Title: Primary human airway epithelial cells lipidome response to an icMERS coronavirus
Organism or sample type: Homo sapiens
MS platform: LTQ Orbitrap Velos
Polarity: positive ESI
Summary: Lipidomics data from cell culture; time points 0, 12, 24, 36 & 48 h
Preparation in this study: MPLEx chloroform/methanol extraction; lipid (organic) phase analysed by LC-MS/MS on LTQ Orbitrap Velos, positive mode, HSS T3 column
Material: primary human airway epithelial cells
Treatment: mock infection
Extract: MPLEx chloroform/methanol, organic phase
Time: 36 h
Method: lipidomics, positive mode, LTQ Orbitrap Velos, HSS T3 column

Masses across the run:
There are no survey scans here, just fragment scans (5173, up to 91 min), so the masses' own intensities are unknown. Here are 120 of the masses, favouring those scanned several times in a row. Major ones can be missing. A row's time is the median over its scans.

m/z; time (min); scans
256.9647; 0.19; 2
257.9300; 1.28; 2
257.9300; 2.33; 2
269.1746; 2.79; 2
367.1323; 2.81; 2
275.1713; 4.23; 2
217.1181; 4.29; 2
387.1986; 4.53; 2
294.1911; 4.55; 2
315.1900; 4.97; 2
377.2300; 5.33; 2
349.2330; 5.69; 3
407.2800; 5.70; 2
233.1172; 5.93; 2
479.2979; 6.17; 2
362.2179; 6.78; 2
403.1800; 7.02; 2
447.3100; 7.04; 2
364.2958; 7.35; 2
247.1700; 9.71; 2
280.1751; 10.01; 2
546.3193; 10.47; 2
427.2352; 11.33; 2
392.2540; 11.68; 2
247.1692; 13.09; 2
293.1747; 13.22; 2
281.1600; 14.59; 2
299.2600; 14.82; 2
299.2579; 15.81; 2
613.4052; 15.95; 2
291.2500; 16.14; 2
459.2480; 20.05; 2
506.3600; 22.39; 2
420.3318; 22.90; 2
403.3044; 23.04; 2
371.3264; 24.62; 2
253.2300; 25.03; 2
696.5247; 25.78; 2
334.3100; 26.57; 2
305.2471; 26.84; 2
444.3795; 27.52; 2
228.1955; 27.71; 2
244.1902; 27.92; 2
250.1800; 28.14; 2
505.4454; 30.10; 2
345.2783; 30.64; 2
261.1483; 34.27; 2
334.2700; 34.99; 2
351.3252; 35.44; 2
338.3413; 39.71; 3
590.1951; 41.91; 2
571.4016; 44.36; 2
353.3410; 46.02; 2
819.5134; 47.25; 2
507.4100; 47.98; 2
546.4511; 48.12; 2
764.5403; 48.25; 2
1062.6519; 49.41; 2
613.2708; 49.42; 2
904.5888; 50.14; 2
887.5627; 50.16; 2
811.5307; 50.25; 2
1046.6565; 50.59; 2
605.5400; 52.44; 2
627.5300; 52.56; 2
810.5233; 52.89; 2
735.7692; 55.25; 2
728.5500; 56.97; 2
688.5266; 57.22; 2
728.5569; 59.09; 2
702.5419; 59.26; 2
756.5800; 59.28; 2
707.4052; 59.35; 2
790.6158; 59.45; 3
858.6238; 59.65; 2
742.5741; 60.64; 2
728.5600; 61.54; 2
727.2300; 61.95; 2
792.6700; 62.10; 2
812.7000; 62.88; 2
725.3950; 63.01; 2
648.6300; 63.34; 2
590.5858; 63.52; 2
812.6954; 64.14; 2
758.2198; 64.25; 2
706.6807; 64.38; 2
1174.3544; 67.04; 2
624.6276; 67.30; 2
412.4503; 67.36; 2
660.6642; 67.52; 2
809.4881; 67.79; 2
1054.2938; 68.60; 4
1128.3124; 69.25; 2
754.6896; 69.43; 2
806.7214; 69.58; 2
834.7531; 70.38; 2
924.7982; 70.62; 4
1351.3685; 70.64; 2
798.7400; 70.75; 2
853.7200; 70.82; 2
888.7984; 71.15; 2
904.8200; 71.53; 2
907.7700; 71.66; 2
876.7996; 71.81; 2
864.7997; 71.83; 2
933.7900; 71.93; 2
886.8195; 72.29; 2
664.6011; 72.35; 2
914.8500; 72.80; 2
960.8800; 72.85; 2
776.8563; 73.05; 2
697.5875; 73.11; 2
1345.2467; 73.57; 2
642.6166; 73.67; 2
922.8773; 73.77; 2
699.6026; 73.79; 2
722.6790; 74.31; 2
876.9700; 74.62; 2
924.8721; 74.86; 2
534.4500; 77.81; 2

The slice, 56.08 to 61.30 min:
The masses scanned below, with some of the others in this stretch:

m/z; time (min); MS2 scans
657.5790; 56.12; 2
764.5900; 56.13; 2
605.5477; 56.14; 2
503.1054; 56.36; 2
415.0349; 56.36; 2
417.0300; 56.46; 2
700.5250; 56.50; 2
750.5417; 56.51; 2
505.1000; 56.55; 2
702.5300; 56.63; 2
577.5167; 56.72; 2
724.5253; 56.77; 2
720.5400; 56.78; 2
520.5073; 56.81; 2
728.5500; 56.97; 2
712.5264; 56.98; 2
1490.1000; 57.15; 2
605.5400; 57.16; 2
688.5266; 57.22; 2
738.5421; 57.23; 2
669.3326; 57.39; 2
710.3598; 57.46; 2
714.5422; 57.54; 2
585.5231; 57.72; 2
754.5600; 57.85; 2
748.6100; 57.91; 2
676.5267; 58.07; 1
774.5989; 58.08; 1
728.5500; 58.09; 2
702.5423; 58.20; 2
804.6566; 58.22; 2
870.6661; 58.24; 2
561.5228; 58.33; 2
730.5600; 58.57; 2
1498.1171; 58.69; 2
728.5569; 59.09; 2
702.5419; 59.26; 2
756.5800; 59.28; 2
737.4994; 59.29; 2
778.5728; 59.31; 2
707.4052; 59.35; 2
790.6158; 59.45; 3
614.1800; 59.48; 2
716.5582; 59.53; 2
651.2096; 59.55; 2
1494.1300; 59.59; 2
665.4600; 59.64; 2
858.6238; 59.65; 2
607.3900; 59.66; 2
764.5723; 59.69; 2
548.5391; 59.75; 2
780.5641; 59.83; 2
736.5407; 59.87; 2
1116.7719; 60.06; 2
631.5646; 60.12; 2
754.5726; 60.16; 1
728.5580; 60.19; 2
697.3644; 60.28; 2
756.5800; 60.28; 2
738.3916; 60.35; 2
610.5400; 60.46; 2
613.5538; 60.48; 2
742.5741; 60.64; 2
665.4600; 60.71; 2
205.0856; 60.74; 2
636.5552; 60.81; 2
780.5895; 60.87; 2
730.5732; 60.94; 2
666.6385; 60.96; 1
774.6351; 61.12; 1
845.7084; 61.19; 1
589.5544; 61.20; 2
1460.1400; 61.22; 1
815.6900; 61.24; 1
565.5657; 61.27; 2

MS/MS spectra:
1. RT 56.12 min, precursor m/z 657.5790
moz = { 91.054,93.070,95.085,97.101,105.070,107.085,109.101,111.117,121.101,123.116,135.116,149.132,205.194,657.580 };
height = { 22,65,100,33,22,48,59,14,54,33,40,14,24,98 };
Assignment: Likely formula C43H78O5 ([M+H-H2O]+, ion C43H77O4+). (p = 0.93).
Fragment ions:
657.580 precursor
205.194 C15H25+
149.132 C11H17+
135.116 C10H15+
123.116 C9H15+
121.101 C9H13+
111.117 C8H15+
109.101 C8H13+
107.085 C8H11+
105.070 C8H9+
97.101 C7H13+
95.085 C7H11+
93.070 C7H9+
91.054 C7H7+

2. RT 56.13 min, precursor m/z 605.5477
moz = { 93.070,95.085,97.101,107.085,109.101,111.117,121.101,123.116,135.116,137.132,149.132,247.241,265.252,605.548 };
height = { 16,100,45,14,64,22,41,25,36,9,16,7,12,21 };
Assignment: Composition C39H73O4+; not identified further. (p = 0.96).
Fragment ions:
605.548 precursor
265.252 C18H33O+
247.241 C18H31+
149.132 C11H17+
137.132 C10H17+
135.116 C10H15+
123.116 C9H15+
121.101 C9H13+
111.117 C8H15+
109.101 C8H13+
107.085 C8H11+
97.101 C7H13+
95.085 C7H11+
93.070 C7H9+

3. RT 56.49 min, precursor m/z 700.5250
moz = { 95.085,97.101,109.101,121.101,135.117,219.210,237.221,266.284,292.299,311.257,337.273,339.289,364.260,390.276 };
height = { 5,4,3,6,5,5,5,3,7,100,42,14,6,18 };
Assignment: Likely formula C39H74NO7P ([M+H]+, ion C39H75NO7P+). (p = 0.98).
Fragment ions:
390.276 C20H41NO4P+
364.260 C18H39NO4P+
339.289 C21H39O3+
337.273 C21H37O3+
311.257 C19H35O3+
292.299 C20H38N+
237.221 C16H29O+
219.210 C16H27+
135.117 C10H15+
121.101 C9H13+
95.085 C7H11+

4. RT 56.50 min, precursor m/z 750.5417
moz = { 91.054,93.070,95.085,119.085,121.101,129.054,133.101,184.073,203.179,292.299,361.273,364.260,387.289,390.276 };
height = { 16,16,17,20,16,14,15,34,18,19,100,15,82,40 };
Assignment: Composition C43H77NO7P+; not identified further. (p = 1.00).
Fragment ions:
390.276 C20H41NO4P+
387.289 C25H39O3+
364.260 C18H39NO4P+
361.273 C23H37O3+
292.299 C20H38N+
203.179 C15H23+
184.073 C5H15NO4P+
133.101 C10H13+
129.054 C6H9O3+
121.101 C9H13+
119.085 C9H11+
95.085 C7H11+
93.070 C7H9+
91.054 C7H7+

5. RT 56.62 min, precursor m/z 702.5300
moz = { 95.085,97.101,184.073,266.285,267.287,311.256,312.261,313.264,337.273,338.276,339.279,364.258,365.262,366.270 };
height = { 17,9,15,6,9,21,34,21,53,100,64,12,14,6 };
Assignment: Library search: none. No formula scored well. Fragments with one fitting formula: 97.101 C7H13+, 95.085 C7H11+.

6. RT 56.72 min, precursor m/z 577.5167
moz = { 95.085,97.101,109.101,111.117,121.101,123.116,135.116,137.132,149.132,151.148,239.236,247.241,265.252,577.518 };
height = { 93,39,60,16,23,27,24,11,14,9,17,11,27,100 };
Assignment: Composition C37H69O4+; not identified further. (p = 1.00).
Fragment ions:
577.518 precursor
265.252 C18H33O+
247.241 C18H31+
239.236 C16H31O+
151.148 C11H19+
149.132 C11H17+
137.132 C10H17+
135.116 C10H15+
123.116 C9H15+
121.101 C9H13+
111.117 C8H15+
109.101 C8H13+
97.101 C7H13+
95.085 C7H11+

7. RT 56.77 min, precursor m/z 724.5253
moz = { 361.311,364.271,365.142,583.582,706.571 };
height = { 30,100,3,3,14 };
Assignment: Probably PE 36:3, C41H76NO8P, as [M+H-H2O]+. (p = 0.80)

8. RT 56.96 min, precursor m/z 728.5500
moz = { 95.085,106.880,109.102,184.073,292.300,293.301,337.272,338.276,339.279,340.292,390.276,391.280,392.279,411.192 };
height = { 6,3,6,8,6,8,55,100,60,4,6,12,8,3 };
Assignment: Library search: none. No formula scored well. Fragments with one fitting formula: 109.102 C8H13+, 95.085 C7H11+.

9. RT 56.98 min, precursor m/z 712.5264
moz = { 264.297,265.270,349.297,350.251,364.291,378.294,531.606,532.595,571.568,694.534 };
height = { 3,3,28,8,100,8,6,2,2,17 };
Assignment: Composition C40H75NO7P+; not identified further. This scan alone may not settle the call.

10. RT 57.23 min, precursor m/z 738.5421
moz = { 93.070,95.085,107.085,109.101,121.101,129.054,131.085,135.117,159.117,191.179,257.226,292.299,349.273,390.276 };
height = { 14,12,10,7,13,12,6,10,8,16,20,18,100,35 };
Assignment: Likely formula C42H76NO7P ([M+H]+, ion C42H77NO7P+). (p = 0.98).
Fragment ions:
390.276 C20H41NO4P+
349.273 C22H37O3+
292.299 C20H38N+
257.226 C19H29+
191.179 C14H23+
159.117 C12H15+
135.117 C10H15+
131.085 C10H11+
129.054 C6H9O3+
121.101 C9H13+
109.101 C8H13+
107.085 C8H11+
95.085 C7H11+
93.070 C7H9+

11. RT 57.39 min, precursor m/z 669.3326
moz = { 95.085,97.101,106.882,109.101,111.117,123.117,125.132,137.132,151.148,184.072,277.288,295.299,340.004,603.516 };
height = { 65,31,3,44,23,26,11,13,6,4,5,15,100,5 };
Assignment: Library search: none. No formula scored well. Fragments with one fitting formula: 151.148 C11H19+, 137.132 C10H17+, 125.132 C9H17+, 123.117 C9H15+, 111.117 C8H15+, 109.101 C8H13+, 97.101 C7H13+, 95.085 C7H11+.

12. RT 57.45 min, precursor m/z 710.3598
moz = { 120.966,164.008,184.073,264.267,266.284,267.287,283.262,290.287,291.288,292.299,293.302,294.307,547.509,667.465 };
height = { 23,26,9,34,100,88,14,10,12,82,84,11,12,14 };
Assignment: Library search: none. No formula scored well.

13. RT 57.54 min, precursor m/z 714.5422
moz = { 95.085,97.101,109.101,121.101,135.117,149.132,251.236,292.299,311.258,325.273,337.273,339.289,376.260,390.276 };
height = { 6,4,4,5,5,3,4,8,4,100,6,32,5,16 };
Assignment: Likely formula C40H76NO7P ([M+H]+, ion C40H77NO7P+). (p = 0.99). Likely class: Glycerophospholipids.
Fragment ions:
390.276 C20H41NO4P+
376.260 C19H39NO4P+
339.289 C21H39O3+
337.273 C21H37O3+
325.273 C20H37O3+
292.299 C20H38N+
135.117 C10H15+
121.101 C9H13+
95.085 C7H11+

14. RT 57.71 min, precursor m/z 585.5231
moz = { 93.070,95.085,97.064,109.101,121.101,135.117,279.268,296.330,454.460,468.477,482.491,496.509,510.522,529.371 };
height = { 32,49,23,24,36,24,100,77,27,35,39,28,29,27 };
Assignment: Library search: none. No formula scored well. Fragments with one fitting formula: 135.117 C10H15+, 121.101 C9H13+, 109.101 C8H13+, 95.085 C7H11+, 93.070 C7H9+.

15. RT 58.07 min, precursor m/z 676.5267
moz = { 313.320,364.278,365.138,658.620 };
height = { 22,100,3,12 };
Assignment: Best ion formula, uncertain: C37H75NO7P+. This scan alone may not settle the call.

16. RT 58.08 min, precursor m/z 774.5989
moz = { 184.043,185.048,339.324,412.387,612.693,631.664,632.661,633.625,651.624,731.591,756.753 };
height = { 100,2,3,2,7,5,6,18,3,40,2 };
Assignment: Best ion formula, uncertain: C43H85NO8P+. (p = 0.65).
Fragment ions:
731.591 C42H84O7P+ (HNCO lost)

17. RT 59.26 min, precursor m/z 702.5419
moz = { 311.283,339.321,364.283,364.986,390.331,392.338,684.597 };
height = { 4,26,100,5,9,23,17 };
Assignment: Likely formula C39H76NO7P ([M+H]+, ion C39H77NO7P+). (p = 0.92). Likely class: Glycerophospholipids. This scan alone may not settle the call.
Fragment ions:
364.283 C22H38NO3+

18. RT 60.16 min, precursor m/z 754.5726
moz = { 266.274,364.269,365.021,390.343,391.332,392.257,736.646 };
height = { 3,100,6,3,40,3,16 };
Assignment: Best ion formula, uncertain: C43H81NO7P+. This scan alone may not settle the call.

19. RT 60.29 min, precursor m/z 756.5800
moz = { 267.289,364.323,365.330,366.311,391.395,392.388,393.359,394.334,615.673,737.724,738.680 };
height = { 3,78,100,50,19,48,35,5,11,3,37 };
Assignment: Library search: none. Formula candidates: C43H84NO5P2+ 0.14.

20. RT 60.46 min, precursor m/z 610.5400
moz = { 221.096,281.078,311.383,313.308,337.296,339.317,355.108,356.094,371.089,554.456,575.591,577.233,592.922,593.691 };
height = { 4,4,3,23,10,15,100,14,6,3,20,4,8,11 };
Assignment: Likely siloxane background ion. This scan alone may not settle the call. (p = 0.93)

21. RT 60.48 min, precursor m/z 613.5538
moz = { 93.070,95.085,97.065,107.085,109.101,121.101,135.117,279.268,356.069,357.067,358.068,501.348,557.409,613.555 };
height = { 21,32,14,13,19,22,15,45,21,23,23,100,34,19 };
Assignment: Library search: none. No formula scored well. Fragments with one fitting formula: 135.117 C10H15+, 121.101 C9H13+, 109.101 C8H13+, 107.085 C8H11+, 97.065 C6H9O+, 95.085 C7H11+, 93.070 C7H9+.

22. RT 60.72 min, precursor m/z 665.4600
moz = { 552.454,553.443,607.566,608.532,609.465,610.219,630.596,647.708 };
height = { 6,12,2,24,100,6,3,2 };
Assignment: Best ion formula, uncertain: C42H64O4P+. What was isolated is the M+2 isotope of that ion.

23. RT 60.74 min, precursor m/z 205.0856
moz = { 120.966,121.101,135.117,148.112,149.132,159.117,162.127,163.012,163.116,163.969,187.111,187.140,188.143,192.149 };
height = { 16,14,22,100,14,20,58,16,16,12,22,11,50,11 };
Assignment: Best ion formula, uncertain: C12H13O3+. This scan alone may not settle the call.

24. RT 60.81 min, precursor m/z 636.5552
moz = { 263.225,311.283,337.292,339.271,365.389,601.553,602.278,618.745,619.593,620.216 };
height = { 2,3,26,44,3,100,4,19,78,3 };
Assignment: Best ion formula, uncertain: C39H74NO5+. This scan alone may not settle the call. Much of the strong signal is not assigned to this ion.

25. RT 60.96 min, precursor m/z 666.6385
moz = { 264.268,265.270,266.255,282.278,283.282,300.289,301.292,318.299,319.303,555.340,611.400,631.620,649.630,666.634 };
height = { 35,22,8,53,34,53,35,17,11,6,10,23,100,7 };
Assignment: Composition C42H84NO4+; not identified further.

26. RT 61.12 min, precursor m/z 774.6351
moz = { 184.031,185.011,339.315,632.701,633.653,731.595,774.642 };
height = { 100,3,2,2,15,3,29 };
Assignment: Probably PC O-36:1, C44H88NO7P, as [M+H]+. This scan alone may not settle the call. (p = 0.76).
Fragment ions:
774.642 precursor
633.653 C43H85O2+

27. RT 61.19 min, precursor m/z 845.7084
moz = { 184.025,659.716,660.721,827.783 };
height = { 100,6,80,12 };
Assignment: Best ion formula, uncertain: C48H98N2O7P+. This scan alone may not settle the call. (p = 0.80).
Fragment ions:
659.716 C45H91N2+

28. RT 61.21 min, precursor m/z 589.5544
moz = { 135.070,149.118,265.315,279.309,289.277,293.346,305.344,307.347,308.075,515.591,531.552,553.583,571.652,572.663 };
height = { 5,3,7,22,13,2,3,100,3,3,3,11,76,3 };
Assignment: Composition C39H73O3+; not identified further. This scan alone may not settle the call. Much of the strong signal is not assigned to this ion.

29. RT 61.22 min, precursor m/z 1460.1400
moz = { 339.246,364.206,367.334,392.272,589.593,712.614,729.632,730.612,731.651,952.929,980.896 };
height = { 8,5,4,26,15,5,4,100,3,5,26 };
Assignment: Best ion formula, uncertain: C82H161N2O14P2+. This ion alone may not settle the call. Much of the strong signal is not assigned to this ion.

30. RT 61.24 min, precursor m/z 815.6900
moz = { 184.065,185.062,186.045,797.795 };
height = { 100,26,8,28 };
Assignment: A weak lead: SM 42:2;O2, C47H93N2O6P, [M+H]+. What was isolated is the M+2 isotope of that ion. (p = 0.54)

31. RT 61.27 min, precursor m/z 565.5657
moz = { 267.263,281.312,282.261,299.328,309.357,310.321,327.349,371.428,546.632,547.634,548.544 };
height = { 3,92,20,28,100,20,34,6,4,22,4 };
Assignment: Composition C36H73N2O2+; not identified further. This scan alone may not settle the call. Much of the strong signal is not assigned to this ion.

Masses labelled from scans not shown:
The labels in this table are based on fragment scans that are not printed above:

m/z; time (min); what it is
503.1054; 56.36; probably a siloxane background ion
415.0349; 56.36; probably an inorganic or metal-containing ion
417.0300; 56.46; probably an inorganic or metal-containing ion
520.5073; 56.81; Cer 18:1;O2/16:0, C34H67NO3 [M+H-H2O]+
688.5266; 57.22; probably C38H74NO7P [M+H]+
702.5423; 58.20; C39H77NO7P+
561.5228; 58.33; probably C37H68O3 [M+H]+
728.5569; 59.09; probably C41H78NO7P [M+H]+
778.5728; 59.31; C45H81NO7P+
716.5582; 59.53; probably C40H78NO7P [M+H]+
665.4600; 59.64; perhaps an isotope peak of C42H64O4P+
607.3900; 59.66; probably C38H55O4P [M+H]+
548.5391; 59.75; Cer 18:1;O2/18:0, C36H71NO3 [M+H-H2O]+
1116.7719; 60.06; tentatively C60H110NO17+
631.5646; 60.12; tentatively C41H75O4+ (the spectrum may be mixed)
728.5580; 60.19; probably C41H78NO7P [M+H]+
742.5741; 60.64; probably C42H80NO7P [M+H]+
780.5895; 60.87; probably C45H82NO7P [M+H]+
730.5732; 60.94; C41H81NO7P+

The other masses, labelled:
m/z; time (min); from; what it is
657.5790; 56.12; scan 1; probably C43H78O5 [M+H-H2O]+
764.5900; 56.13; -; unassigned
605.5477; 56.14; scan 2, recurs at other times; C39H73O4+ (perhaps background, or a peak's tail)
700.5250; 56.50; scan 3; probably C39H74NO7P [M+H]+
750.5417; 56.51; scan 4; C43H77NO7P+
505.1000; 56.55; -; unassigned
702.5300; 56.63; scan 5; unassigned
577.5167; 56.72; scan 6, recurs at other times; C37H69O4+ (perhaps background, or a peak's tail)
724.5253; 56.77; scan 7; likely PE 36:3, C41H76NO8P [M+H-H2O]+
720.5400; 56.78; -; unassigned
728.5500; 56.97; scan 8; unassigned
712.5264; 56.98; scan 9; probably C40H75NO7P+
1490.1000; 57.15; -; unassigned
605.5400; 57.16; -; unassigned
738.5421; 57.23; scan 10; probably C42H76NO7P [M+H]+
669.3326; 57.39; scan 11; unassigned
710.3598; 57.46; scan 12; unassigned
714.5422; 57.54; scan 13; probably C40H76NO7P [M+H]+
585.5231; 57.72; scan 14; unassigned
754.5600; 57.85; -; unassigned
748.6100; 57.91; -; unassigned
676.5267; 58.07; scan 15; tentatively C37H75NO7P+
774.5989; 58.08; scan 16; tentatively C43H85NO8P+
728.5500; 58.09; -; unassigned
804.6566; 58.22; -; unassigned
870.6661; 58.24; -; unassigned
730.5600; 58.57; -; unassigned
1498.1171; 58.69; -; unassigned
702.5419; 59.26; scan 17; probably C39H76NO7P [M+H]+
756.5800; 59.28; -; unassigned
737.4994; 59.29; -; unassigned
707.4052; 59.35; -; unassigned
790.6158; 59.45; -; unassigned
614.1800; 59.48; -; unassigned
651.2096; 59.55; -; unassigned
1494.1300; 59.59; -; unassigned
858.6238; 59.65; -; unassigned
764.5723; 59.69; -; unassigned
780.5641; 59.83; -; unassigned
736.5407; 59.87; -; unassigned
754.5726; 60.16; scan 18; tentatively C43H81NO7P+
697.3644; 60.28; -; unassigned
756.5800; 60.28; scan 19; unassigned
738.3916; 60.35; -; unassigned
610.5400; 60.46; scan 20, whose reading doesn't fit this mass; unassigned
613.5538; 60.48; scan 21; unassigned
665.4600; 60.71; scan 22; perhaps an isotope peak of C42H64O4P+
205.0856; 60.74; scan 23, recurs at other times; tentatively C12H13O3+ (perhaps background, or a peak's tail)
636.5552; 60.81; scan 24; tentatively C39H74NO5+ (the spectrum may be mixed)
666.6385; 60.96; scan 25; probably C42H84NO4+
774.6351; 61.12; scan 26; likely PC O-36:1, C44H88NO7P [M+H]+
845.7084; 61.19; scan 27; tentatively C48H98N2O7P+
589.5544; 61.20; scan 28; probably C39H73O3+ (the spectrum may be mixed)
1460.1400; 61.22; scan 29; tentatively C82H161N2O14P2+ (the spectrum may be mixed)
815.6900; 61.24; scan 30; perhaps an isotope peak of C47H94N2O6P+
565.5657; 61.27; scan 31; probably C36H73N2O2+ (the spectrum may be mixed)